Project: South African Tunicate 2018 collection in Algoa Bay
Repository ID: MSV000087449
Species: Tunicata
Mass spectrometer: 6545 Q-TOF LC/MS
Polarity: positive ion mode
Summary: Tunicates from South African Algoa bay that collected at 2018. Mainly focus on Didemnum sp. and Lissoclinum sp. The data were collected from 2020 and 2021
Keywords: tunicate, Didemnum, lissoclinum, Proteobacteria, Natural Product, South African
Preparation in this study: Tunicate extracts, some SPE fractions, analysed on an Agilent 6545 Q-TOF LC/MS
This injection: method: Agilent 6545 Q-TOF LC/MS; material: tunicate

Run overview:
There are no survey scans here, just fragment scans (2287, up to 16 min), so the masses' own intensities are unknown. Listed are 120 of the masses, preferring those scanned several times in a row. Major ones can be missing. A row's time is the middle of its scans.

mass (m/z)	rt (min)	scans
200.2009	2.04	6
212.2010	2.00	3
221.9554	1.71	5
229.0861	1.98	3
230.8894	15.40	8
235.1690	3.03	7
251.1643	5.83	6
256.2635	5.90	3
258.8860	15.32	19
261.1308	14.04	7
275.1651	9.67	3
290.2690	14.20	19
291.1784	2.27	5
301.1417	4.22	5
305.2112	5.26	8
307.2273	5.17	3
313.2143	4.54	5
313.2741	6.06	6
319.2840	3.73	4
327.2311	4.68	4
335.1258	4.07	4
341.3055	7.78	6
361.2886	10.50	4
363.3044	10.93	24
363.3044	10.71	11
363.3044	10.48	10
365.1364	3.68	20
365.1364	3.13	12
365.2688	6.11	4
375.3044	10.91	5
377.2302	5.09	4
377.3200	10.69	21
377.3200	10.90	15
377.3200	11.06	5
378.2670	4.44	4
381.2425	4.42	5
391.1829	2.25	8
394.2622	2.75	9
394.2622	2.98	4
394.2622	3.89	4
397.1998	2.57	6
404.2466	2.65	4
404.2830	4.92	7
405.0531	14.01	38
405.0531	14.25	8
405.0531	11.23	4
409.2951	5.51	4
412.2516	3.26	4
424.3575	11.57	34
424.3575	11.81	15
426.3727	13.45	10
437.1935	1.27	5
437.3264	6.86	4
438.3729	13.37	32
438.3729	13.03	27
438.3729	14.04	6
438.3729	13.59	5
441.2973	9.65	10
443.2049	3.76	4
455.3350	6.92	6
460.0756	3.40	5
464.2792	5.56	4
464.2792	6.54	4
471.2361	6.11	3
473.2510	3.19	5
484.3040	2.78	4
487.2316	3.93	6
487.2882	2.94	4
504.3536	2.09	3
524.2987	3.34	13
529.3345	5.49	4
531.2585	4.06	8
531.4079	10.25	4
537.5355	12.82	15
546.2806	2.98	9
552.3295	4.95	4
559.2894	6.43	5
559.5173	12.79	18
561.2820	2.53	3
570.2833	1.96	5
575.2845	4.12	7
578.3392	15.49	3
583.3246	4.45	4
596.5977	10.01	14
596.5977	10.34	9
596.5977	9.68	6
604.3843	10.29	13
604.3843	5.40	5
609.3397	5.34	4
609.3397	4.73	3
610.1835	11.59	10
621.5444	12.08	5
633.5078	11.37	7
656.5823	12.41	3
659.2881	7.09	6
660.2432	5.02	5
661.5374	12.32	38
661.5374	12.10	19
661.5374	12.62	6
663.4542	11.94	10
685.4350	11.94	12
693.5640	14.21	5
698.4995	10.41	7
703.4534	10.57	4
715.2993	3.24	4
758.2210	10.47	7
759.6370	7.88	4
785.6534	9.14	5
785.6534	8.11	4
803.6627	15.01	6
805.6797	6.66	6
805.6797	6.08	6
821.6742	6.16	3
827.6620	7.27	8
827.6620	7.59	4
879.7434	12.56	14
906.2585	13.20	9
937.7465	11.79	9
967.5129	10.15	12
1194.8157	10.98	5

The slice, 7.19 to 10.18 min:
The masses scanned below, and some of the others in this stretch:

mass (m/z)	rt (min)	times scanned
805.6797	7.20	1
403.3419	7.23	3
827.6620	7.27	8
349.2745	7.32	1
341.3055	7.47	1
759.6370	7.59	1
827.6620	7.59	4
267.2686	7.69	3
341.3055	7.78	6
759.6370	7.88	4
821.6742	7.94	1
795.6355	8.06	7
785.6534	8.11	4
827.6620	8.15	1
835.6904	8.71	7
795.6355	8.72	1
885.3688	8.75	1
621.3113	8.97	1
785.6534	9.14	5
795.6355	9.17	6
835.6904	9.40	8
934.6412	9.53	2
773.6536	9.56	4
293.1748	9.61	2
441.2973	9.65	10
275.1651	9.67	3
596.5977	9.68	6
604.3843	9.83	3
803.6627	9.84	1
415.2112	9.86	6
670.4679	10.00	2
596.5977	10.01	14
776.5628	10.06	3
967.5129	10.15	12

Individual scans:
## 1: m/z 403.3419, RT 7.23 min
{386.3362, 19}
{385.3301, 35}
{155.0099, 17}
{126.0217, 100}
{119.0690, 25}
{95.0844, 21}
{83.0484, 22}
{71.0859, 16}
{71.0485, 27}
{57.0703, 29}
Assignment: Ion formula probably C23H47O5+. This scan alone may not settle the call.

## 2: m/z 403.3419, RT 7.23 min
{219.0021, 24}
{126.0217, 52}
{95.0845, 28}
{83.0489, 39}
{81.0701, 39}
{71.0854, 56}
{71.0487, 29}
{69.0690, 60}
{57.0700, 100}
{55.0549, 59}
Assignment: Ion C23H47O5+, likely [M+H]+ of C23H46O5; structure open. (p = 0.80).
Ranked candidates for C23H46O5 [M+H]+:
  [3-hydroxy-2,2-bis(hydroxymethyl)propyl] octadecanoate, CCCCCCCCCCCCCCCCCC(=O)OCC(CO)(CO)CO, p=29%
  [2-hydroxy-3-(2-hydroxyethoxy)propyl] octadecanoate, CCCCCCCCCCCCCCCCCC(=O)OCC(O)COCCO, p=10%
  2-(2,3-dihydroxypropoxy)ethyl octadecanoate, CCCCCCCCCCCCCCCCCC(=O)OCCOCC(O)CO, p=7%
  [1-hydroxy-3-(2-hydroxyethoxy)propan-2-yl] octadecanoate, CCCCCCCCCCCCCCCCCC(=O)OC(CO)COCCO, p=6%
  CC(C)CCCCCCCCCCCCCCC(=O)OCC(CO)(CO)CO, p=5%
  other, p=43%
Fragment ions:
  55.0549 C4H7+
  57.0700 C4H9+
  69.0690 C5H9+
  71.0487 C4H7O+
  71.0854 C5H11+
  81.0701 C6H9+
  83.0489 C5H7O+

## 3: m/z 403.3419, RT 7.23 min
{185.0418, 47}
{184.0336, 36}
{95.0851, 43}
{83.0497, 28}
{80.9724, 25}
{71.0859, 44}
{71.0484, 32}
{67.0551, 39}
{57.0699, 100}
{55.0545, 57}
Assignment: Ion formula probably C23H47O5+.

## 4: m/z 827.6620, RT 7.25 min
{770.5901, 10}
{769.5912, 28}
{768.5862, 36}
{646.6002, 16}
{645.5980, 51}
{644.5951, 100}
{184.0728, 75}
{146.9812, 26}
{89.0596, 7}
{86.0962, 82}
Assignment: Probably SM 40:0;O3, C45H93N2O7P, as [M+Na]+. (p = 0.72).
Fragment ions:
  86.0962 C5H12N+
  146.9812 C2H5NaO4P+
  768.5862 C42H84NNaO7P+ loss of C3H9N

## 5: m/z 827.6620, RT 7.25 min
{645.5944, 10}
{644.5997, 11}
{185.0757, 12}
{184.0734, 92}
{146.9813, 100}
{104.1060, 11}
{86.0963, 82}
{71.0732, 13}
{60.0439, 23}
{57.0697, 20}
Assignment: Composition C45H93N2NaO7P+; not identified further. This scan alone may not settle the call. (p = 0.93).
Fragment ions:
  57.0697 C4H9+
  60.0439 C2H6NO+
  86.0963 C5H12N+
  104.1060 C5H14NO+
  146.9813 C2H5NaO4P+

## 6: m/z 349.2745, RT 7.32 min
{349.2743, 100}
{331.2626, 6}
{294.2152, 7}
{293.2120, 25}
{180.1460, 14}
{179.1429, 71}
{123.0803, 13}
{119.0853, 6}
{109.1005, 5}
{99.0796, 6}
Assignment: Composition C22H37O3+; not identified further. (p = 1.00).
Fragment ions:
  99.0796 C6H11O+
  109.1005 C8H13+
  119.0853 C9H11+
  123.0803 C8H11O+
  179.1429 C12H19O+
  293.2120 C18H29O3+ loss of C4H8
  331.2626 C22H35O2+ loss of H2O
  349.2743 C22H37O3+ precursor

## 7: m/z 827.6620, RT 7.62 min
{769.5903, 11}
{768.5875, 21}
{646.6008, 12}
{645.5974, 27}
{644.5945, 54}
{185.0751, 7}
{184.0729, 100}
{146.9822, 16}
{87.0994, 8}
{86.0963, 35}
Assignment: Composition C45H93N2NaO7P+; not identified further. (p = 0.95).
Fragment ions:
  86.0963 C5H12N+
  146.9822 C2H5NaO4P+
  768.5875 C42H84NNaO7P+ loss of C3H9N

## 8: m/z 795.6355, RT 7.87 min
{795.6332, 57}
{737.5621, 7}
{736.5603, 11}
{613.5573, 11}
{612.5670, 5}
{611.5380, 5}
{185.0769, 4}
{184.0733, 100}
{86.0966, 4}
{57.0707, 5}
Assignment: Ion formula probably C44H89N2NaO6P+. (p = 0.90).
Fragment ions:
  57.0707 C4H9+
  612.5670 C39H75NNaO2+
  736.5603 C41H80NNaO6P+ loss of C3H9N
  795.6332 C44H89N2NaO6P+ precursor

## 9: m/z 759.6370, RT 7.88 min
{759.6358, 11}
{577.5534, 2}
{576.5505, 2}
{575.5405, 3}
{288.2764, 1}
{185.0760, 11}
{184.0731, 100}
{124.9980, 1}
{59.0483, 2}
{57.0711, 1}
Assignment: sphingomyelin; SM 38:1;O2; C43H87N2O6P; [M+H]+.
Fragment ions:
  184.0731 C5H15NO4P+
  759.6358 C43H88N2O6P+ precursor

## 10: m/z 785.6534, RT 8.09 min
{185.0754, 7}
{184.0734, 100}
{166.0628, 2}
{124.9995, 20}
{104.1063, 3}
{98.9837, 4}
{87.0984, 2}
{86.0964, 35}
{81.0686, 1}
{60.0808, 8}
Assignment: sphingomyelin; SM 40:2;O2; C45H89N2O6P; [M+H]+.
Fragment ions:
  60.0808 C3H10N+
  86.0964 C5H12N+
  98.9837 H4O4P+
  124.9995 C2H6O4P+
  184.0734 C5H15NO4P+

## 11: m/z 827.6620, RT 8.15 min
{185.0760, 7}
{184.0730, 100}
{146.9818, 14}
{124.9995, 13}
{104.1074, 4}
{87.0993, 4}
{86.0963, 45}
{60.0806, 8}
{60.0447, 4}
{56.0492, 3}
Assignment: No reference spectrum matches. No formula scored well. Fragments with one fitting formula: 86.0963 C5H12N+, 60.0806 C3H10N+.

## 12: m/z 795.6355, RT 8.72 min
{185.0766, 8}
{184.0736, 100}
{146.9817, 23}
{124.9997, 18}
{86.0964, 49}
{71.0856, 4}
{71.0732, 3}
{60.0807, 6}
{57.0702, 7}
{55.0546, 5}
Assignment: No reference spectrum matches. No formula scored well. Fragments with one fitting formula: 86.0964 C5H12N+, 60.0807 C3H10N+, 57.0702 C4H9+.

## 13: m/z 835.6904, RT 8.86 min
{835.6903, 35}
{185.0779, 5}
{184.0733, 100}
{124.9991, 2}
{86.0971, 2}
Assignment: Composition C46H96N2O8P+; not identified further. (p = 0.99).
Fragment ions:
  184.0733 C5H15NO4P+
  835.6903 C46H96N2O8P+ precursor

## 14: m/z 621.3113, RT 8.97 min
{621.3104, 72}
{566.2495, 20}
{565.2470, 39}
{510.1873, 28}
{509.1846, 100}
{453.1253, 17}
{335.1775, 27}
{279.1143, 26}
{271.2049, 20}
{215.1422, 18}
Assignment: Ion C33H51O7P2+, likely [M+H]+ of C33H50O7P2; structure open. (p = 0.92).
Ranked candidates for C33H50O7P2 [M+H]+:
  CC(C)(C)c1ccc(OP2OCC3(CO2)COP(=O)(Oc2ccc(C(C)(C)C)cc2C(C)(C)C)OC3)c(C(C)(C)C)c1, p=12%
  CC(C)(C)c1ccc(OP2(=O)CC3(CO2)COP(=O)(Oc2ccc(C(C)(C)C)cc2C(C)(C)C)OC3)c(C(C)(C)C)c1 (in silico), p=4%
  CC(C)(C)c1ccc(OP2OCC3(CO2)COP(Oc2cc(O)c(C(C)(C)C)cc2C(C)(C)C)OC3)c(C(C)(C)C)c1 (in silico), p=3%
  other, p=81%
Fragment ions:
  215.1422 C15H19O+
  271.2049 C19H27O+
  279.1143 C15H20O3P+
  509.1846 C25H35O7P2+
  565.2470 C29H43O7P2+ loss of C4H8
  621.3104 C33H51O7P2+ precursor

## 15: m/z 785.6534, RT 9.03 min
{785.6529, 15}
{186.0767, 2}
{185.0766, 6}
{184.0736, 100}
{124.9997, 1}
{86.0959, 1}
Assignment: SM 40:2;O2, C45H89N2O6P, [M+H]+; sphingomyelin by its class-specific fragments. Only the total of carbons and double bonds is known.
Fragment ions:
  184.0736 C5H15NO4P+
  785.6529 C45H90N2O6P+ precursor

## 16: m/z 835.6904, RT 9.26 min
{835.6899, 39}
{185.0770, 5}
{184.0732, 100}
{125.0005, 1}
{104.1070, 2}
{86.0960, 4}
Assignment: Composition C46H96N2O8P+; not identified further. (p = 0.99).
Fragment ions:
  86.0960 C5H12N+
  184.0732 C5H15NO4P+
  835.6899 C46H96N2O8P+ precursor

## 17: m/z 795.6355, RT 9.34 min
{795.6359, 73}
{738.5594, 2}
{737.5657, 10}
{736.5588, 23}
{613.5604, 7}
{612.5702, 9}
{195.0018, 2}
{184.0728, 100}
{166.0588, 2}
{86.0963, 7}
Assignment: Ion formula probably C44H89N2NaO6P+. (p = 0.90).
Fragment ions:
  86.0963 C5H12N+
  613.5604 C38H74N2NaO2+
  736.5588 C41H80NNaO6P+ loss of C3H9N
  795.6359 C44H89N2NaO6P+ precursor

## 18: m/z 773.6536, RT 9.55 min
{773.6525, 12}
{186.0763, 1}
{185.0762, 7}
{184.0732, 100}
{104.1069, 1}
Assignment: [M+H]+ of SM 39:1;O2, C44H89N2O6P. (p = 0.98).
Fragment ions:
  184.0732 C5H15NO4P+
  773.6525 C44H90N2O6P+ precursor

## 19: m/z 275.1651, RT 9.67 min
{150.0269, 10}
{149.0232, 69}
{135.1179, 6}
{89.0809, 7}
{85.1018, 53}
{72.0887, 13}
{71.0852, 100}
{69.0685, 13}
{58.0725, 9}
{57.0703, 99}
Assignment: Composition C17H23O3+; not identified further. (p = 1.00). Likely class: Benzene and substituted derivatives.
Ranked candidates for C17H24O4 [M+H-H2O]+:
  monoisononyl phthalate, CC(C)CCCCCCOC(=O)c1ccccc1C(=O)O, p=22%
  2-(3,5,5-trimethylhexoxycarbonyl)benzoic acid, CC(CCOC(=O)c1ccccc1C(=O)O)CC(C)(C)C, p=5%
  other, p=73%
Fragment ions:
  57.0703 C4H9+
  71.0852 C5H11+
  85.1018 C6H13+
  149.0232 C8H5O3+

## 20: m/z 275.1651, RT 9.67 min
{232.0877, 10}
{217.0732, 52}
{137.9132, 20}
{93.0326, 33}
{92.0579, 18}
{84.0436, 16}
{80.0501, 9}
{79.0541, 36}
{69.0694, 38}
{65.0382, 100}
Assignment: Ion formula probably C17H23O3+. This scan alone may not settle the call. (p = 0.77).
Ranked candidates for C17H22O3 [M+H]+:
  Panaquinquecol 4, CCCCCCCC1OC1CC#CC#CC(=O)C1CO1, p=11%
  1-hydroxy-9-phenylmethoxydec-6-yn-5-one, CC(CC#CC(=O)CCCCO)OCc1ccccc1, p=3%
  other, p=86%
Fragment ions:
  65.0382 C5H5+
  69.0694 C5H9+
  79.0541 C6H7+
  93.0326 C6H5O+

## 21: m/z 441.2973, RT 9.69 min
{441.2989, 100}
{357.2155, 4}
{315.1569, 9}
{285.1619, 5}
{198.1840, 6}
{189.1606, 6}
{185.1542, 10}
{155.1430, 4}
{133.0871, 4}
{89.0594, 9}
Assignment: Ion C26H42NaO4+, likely [M+Na]+ of C26H42O4; structure open. (p = 0.82). Likely class: Benzene and substituted derivatives. This scan alone may not settle the call.
Fragment ions:
  155.1430 C10H19O+
  185.1542 C11H21O2+
  315.1569 C17H24NaO4+
  441.2989 C26H42NaO4+ precursor

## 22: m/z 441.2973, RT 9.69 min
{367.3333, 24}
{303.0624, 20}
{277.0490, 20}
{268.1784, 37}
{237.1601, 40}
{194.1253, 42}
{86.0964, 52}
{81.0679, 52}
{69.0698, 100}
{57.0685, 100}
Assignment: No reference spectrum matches. No formula scored well. Fragments with one fitting formula: 86.0964 C5H12N+, 69.0698 C5H9+. Commonly read as 86.0964 (leucine or isoleucine immonium), though other structures fit.

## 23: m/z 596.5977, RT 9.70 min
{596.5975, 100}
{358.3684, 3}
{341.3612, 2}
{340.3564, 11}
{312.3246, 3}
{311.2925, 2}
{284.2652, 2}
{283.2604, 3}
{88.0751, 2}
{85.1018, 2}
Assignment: Composition C38H78NO3+; not identified further. This scan alone may not settle the call. (p = 0.91).
Fragment ions:
  85.1018 C6H13+
  88.0751 C4H10NO+
  311.2925 C20H39O2+
  312.3246 C20H42NO+
  340.3564 C22H46NO+
  358.3684 C22H48NO2+
  596.5975 C38H78NO3+ precursor

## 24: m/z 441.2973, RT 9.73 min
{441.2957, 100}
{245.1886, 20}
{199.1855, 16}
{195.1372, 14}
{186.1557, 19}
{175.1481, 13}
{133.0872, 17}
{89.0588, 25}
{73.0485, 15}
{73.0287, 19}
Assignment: Ion formula probably C26H42NaO4+. This scan alone may not settle the call.

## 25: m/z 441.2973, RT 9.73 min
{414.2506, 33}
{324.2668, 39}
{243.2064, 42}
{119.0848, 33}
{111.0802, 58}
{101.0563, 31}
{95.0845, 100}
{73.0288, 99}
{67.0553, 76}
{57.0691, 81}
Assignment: Ion C26H42NaO4+, likely [M+Na]+ of C26H42O4; structure open. This scan alone may not settle the call. (p = 0.72).
Ranked candidates for C26H42O4 [M+Na]+:
  Diisononyl phthalate, CC(C)CCCCCCOC(=O)c1ccccc1C(=O)OCCCCCCC(C)C, p=31%
  bis(2-ethylheptyl) benzene-1,2-dicarboxylate, CCCCCC(CC)COC(=O)c1ccccc1C(=O)OCC(CC)CCCCC, p=5%
  Bis(3,5,5-trimethylhexyl) phthalate, CC(CCOC(=O)c1ccccc1C(=O)OCCC(C)CC(C)(C)C)CC(C)(C)C, p=5%
  other, p=59%
Fragment ions:
  57.0691 C4H9+
  73.0288 C3H5O2+
  95.0845 C7H11+
  111.0802 C7H11O+
  119.0848 C9H11+

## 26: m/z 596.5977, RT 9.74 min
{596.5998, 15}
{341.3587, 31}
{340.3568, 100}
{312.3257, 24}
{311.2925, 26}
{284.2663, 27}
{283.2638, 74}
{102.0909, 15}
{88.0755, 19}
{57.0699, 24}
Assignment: Ion formula probably C38H78NO3+. (p = 0.59).
Fragment ions:
  57.0699 C4H9+
  88.0755 C4H10NO+
  102.0909 C5H12NO+
  283.2638 C18H35O2+
  311.2925 C20H39O2+
  312.3257 C20H42NO+
  340.3568 C22H46NO+
  596.5998 C38H78NO3+ precursor

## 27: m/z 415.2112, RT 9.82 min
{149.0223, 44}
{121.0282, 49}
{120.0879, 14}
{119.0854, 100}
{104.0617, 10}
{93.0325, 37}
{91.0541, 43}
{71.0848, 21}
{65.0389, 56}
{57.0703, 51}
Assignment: Composition C24H31O6+; not identified further. This scan alone may not settle the call. (p = 0.91).
Ranked candidates:
  Schizandrin, COc1cc2c(c(OC)c1OC)-c1c(cc(OC)c(OC)c1OC)CC(C)(O)C(C)C2 as [M+H-H2O]+, p=26%
  CCc1ccc(C2OC3COC(c4ccc(CC)cc4)OC3C(C(O)CO)O2)cc1 as [M+H]+, p=17%
  other, p=57%
Fragment ions:
  57.0703 C4H9+
  65.0389 C5H5+
  71.0848 C5H11+
  91.0541 C7H7+
  93.0325 C6H5O+
  119.0854 C9H11+
  121.0282 C7H5O2+
  149.0223 C8H5O3+

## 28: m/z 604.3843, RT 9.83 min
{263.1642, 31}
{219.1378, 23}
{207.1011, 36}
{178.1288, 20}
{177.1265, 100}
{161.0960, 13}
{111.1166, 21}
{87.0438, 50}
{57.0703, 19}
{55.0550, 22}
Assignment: Tentatively Cc1cc(CCC(=O)OCCOCCOCCOC(=O)CCc2cc(C)c(O)c(C(C)(C)C)c2)cc(C(C)(C)C)c1O (C34H50O8, [M+NH4]+). (p = 0.54).
Ranked candidates for C34H50O8 [M+NH4]+:
  Cc1cc(CCC(=O)OCCOCCOCCOC(=O)CCc2cc(C)c(O)c(C(C)(C)C)c2)cc(C(C)(C)C)c1O, p=54%
  Cc1cc(O)c(C(C)(C)C)cc1CCC(=O)OCCOCCOCCOC(=O)CCc1cc(C(C)(C)C)c(O)cc1C, p=6%
  other, p=40%
Fragment ions:
  55.0550 C4H7+
  57.0703 C4H9+
  87.0438 C4H7O2+
  111.1166 C8H15+
  161.0960 C11H13O+
  177.1265 C12H17O+
  207.1011 C12H15O3+
  219.1378 C14H19O2+
  263.1642 C16H23O3+

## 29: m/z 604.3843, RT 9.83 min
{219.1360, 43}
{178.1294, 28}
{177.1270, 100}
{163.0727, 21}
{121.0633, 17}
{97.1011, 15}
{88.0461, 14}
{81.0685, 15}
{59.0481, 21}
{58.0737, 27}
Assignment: Tentatively Cc1cc(CCC(=O)OCCOCCOCCOC(=O)CCc2cc(C)c(O)c(C(C)(C)C)c2)cc(C(C)(C)C)c1O (C34H50O8, [M+NH4]+).

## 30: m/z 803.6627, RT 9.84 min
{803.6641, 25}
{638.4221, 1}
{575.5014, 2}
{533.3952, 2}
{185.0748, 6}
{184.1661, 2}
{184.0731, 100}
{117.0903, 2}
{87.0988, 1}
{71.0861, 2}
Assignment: Ion C45H92N2O7P+, likely [M+H]+ of C45H91N2O7P; structure open. (p = 0.78).
Fragment ions:
  184.0731 C5H15NO4P+
  803.6641 C45H92N2O7P+ precursor

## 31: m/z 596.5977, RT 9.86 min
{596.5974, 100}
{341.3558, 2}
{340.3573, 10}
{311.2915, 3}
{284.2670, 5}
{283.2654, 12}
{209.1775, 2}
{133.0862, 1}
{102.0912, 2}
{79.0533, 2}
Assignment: Ion formula probably C38H78NO3+.

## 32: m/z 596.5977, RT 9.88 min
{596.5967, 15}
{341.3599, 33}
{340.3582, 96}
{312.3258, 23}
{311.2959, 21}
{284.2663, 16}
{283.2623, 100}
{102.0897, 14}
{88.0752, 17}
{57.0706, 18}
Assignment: Ion formula probably C38H78NO3+. (p = 0.59).
Fragment ions:
  57.0706 C4H9+
  88.0752 C4H10NO+
  283.2623 C18H35O2+
  311.2959 C20H39O2+
  312.3258 C20H42NO+
  340.3582 C22H46NO+
  596.5967 C38H78NO3+ precursor

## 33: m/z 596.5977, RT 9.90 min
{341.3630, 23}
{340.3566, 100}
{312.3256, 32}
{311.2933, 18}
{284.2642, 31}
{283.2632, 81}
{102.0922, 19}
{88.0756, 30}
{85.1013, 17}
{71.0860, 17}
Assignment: Ion formula probably C38H78NO3+. (p = 0.59).
Fragment ions:
  71.0860 C5H11+
  85.1013 C6H13+
  88.0756 C4H10NO+
  102.0922 C5H12NO+
  283.2632 C18H35O2+
  311.2933 C20H39O2+
  312.3256 C20H42NO+
  340.3566 C22H46NO+

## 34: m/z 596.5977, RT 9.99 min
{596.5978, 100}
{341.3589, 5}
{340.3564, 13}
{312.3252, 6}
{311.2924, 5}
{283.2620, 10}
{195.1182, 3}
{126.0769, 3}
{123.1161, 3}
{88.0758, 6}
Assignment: Ion formula probably C38H78NO3+. (p = 0.89).
Ranked candidates for C38H77NO3 [M+H]+:
  pentatriacontan-18-yl N-(2-hydroxyethyl)carbamate, CCCCCCCCCCCCCCCCCC(CCCCCCCCCCCCCCCCC)OC(=O)NCCO, p=11%
  2-[2-hydroxyethyl(octadecyl)amino]ethyl hexadecanoate, CCCCCCCCCCCCCCCCCCN(CCO)CCOC(=O)CCCCCCCCCCCCCCC, p=8%
  2-[hexadecyl(2-hydroxyethyl)amino]ethyl octadecanoate, CCCCCCCCCCCCCCCCCC(=O)OCCN(CCO)CCCCCCCCCCCCCCCC, p=5%
  tetratriacontan-17-yl N-(3-hydroxypropyl)carbamate, CCCCCCCCCCCCCCCCCC(CCCCCCCCCCCCCCCC)OC(=O)NCCCO, p=3%
  other, p=73%
Fragment ions:
  88.0758 C4H10NO+
  123.1161 C9H15+
  283.2620 C18H35O2+
  312.3252 C20H42NO+
  340.3564 C22H46NO+
  596.5978 C38H78NO3+ precursor

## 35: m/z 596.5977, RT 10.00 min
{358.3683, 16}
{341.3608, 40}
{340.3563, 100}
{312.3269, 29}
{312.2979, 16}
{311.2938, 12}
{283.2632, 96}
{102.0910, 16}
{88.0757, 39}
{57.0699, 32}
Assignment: Ion formula probably C38H78NO3+. (p = 0.59).
Fragment ions:
  57.0699 C4H9+
  88.0757 C4H10NO+
  102.0910 C5H12NO+
  283.2632 C18H35O2+
  311.2938 C20H39O2+
  312.3269 C20H42NO+
  340.3563 C22H46NO+
  358.3683 C22H48NO2+

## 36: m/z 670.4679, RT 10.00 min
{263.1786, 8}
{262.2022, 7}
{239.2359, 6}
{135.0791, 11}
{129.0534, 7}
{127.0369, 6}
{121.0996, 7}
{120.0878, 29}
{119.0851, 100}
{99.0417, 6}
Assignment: Ion formula probably C40H64NO7+. This scan alone may not settle the call. (p = 0.74).
Fragment ions:
  119.0851 C9H11+
  239.2359 C16H31O+
  262.2022 C13H28NO4+
  263.1786 C20H23+

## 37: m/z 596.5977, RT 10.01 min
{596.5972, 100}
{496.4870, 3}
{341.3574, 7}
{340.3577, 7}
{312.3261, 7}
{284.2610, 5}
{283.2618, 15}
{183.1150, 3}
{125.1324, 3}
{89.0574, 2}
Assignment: Ion formula probably C38H78NO3+. This scan alone may not settle the call. (p = 0.87).
Ranked candidates for C38H77NO3 [M+H]+:
  pentatriacontan-18-yl N-(2-hydroxyethyl)carbamate, CCCCCCCCCCCCCCCCCC(CCCCCCCCCCCCCCCCC)OC(=O)NCCO, p=9%
  2-[2-hydroxyethyl(octadecyl)amino]ethyl hexadecanoate, CCCCCCCCCCCCCCCCCCN(CCO)CCOC(=O)CCCCCCCCCCCCCCC, p=6%
  2-[hexadecyl(2-hydroxyethyl)amino]ethyl octadecanoate, CCCCCCCCCCCCCCCCCC(=O)OCCN(CCO)CCCCCCCCCCCCCCCC, p=4%
  tetratriacontan-17-yl N-(3-hydroxypropyl)carbamate, CCCCCCCCCCCCCCCCCC(CCCCCCCCCCCCCCCC)OC(=O)NCCCO, p=3%
  other, p=78%
Fragment ions:
  125.1324 C9H17+
  283.2618 C18H35O2+
  312.3261 C20H42NO+
  340.3577 C22H46NO+
  596.5972 C38H78NO3+ precursor

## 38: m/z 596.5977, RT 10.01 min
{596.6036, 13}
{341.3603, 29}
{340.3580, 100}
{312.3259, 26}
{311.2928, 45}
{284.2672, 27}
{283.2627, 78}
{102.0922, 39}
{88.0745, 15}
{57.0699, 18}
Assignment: Ion formula probably C38H78NO3+. (p = 0.59).
Fragment ions:
  57.0699 C4H9+
  102.0922 C5H12NO+
  283.2627 C18H35O2+
  311.2928 C20H39O2+
  312.3259 C20H42NO+
  340.3580 C22H46NO+
  596.6036 C38H78NO3+ precursor

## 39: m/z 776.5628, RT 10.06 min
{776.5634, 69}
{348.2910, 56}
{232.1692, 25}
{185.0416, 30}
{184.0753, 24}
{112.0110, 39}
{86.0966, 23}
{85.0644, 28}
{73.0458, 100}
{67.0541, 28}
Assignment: Ion formula probably C43H79NNaO9+. This scan alone may not settle the call. (p = 0.80).
Fragment ions:
  67.0541 C5H7+
  85.0644 C5H9O+
  86.0966 C5H12N+
  184.0753 C12H10NO+
  185.0416 C6H10NaO5+
  232.1692 C15H22NO+
  348.2910 C22H38NO2+
  776.5634 C43H79NNaO9+ precursor

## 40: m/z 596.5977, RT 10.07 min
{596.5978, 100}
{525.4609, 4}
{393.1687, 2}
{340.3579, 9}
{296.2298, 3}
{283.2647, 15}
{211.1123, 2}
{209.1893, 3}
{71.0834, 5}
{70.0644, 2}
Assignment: Ion formula probably C38H78NO3+.

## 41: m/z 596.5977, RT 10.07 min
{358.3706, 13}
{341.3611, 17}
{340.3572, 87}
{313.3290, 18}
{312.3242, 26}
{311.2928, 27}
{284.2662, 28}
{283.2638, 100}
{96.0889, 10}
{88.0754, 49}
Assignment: Ion formula probably C38H78NO3+. (p = 0.59).
Fragment ions:
  88.0754 C4H10NO+
  283.2638 C18H35O2+
  311.2928 C20H39O2+
  312.3242 C20H42NO+
  340.3572 C22H46NO+

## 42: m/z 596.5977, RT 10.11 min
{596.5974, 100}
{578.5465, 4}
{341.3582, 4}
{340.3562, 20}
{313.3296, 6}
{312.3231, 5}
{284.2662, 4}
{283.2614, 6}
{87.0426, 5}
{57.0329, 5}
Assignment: Composition C38H78NO3+; not identified further.

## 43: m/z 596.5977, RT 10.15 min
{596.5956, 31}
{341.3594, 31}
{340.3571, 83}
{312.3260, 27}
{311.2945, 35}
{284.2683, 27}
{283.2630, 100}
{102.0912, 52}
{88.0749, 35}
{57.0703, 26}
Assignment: Ion formula probably C38H78NO3+. (p = 0.59).
Fragment ions:
  57.0703 C4H9+
  88.0749 C4H10NO+
  102.0912 C5H12NO+
  283.2630 C18H35O2+
  311.2945 C20H39O2+
  312.3260 C20H42NO+
  340.3571 C22H46NO+
  596.5956 C38H78NO3+ precursor

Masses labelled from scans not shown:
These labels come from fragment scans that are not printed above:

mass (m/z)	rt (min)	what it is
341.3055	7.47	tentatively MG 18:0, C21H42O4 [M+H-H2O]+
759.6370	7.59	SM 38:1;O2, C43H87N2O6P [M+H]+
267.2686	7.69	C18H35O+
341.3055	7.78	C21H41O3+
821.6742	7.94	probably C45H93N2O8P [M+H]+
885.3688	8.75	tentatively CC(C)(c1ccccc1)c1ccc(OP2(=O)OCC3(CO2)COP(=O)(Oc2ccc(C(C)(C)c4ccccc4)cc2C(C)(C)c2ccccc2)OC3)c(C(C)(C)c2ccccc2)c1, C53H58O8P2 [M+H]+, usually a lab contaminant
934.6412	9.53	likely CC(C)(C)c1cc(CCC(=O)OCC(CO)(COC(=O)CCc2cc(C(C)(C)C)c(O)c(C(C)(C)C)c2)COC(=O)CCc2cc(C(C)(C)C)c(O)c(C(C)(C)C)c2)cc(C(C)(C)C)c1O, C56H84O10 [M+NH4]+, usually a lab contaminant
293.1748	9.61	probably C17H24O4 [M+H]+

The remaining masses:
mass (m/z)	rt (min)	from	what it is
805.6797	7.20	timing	probably [M+H]+ of the molecule that gives 827.6620 (likely SM 40:0;O3)
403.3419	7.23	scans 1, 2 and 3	probably C23H46O5 [M+H]+
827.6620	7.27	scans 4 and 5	likely SM 40:0;O3, C45H93N2O7P [M+Na]+
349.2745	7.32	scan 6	C22H37O3+
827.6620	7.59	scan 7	C45H93N2NaO7P+
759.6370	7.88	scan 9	SM 38:1;O2, C43H87N2O6P [M+H]+
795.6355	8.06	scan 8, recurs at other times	tentatively C44H89N2NaO6P+ (perhaps background, or a peak's tail)
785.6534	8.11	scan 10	SM 40:2;O2, C45H89N2O6P [M+H]+
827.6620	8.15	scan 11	no label
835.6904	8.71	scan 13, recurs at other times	C46H96N2O8P+ (perhaps background, or a peak's tail)
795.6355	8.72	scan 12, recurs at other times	no label (perhaps background, or a peak's tail)
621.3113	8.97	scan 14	probably C33H50O7P2 [M+H]+
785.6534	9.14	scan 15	SM 40:2;O2, C45H89N2O6P [M+H]+
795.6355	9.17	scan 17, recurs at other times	tentatively C44H89N2NaO6P+ (perhaps background, or a peak's tail)
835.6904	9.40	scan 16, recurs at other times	C46H96N2O8P+ (perhaps background, or a peak's tail)
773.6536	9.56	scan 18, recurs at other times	SM 39:1;O2, C44H89N2O6P [M+H]+ (perhaps background, or a peak's tail)
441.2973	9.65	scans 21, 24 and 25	probably C26H42O4 [M+Na]+
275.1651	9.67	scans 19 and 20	C17H23O3+
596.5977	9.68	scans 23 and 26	probably C38H78NO3+
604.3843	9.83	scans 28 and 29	tentatively Cc1cc(CCC(=O)OCCOCCOCCOC(=O)CCc2cc(C)c(O)c(C(C)(C)C)c2)cc(C(C)(C)C)c1O, C34H50O8 [M+NH4]+, usually a lab contaminant
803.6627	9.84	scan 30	probably C45H91N2O7P [M+H]+
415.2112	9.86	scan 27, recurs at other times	probably C24H31O6+ (perhaps background, or a peak's tail)
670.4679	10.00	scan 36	tentatively C40H64NO7+
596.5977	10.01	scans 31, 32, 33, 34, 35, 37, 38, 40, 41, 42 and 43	tentatively C38H78NO3+
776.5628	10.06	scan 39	tentatively C43H79NNaO9+
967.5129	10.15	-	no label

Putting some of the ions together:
- At 7.27 min, 2 masses probably come from one molecule, likely SM 40:0;O3 (C45H93N2O7P): 827.6620 [M+Na]+ and 805.6797 [M+H]+.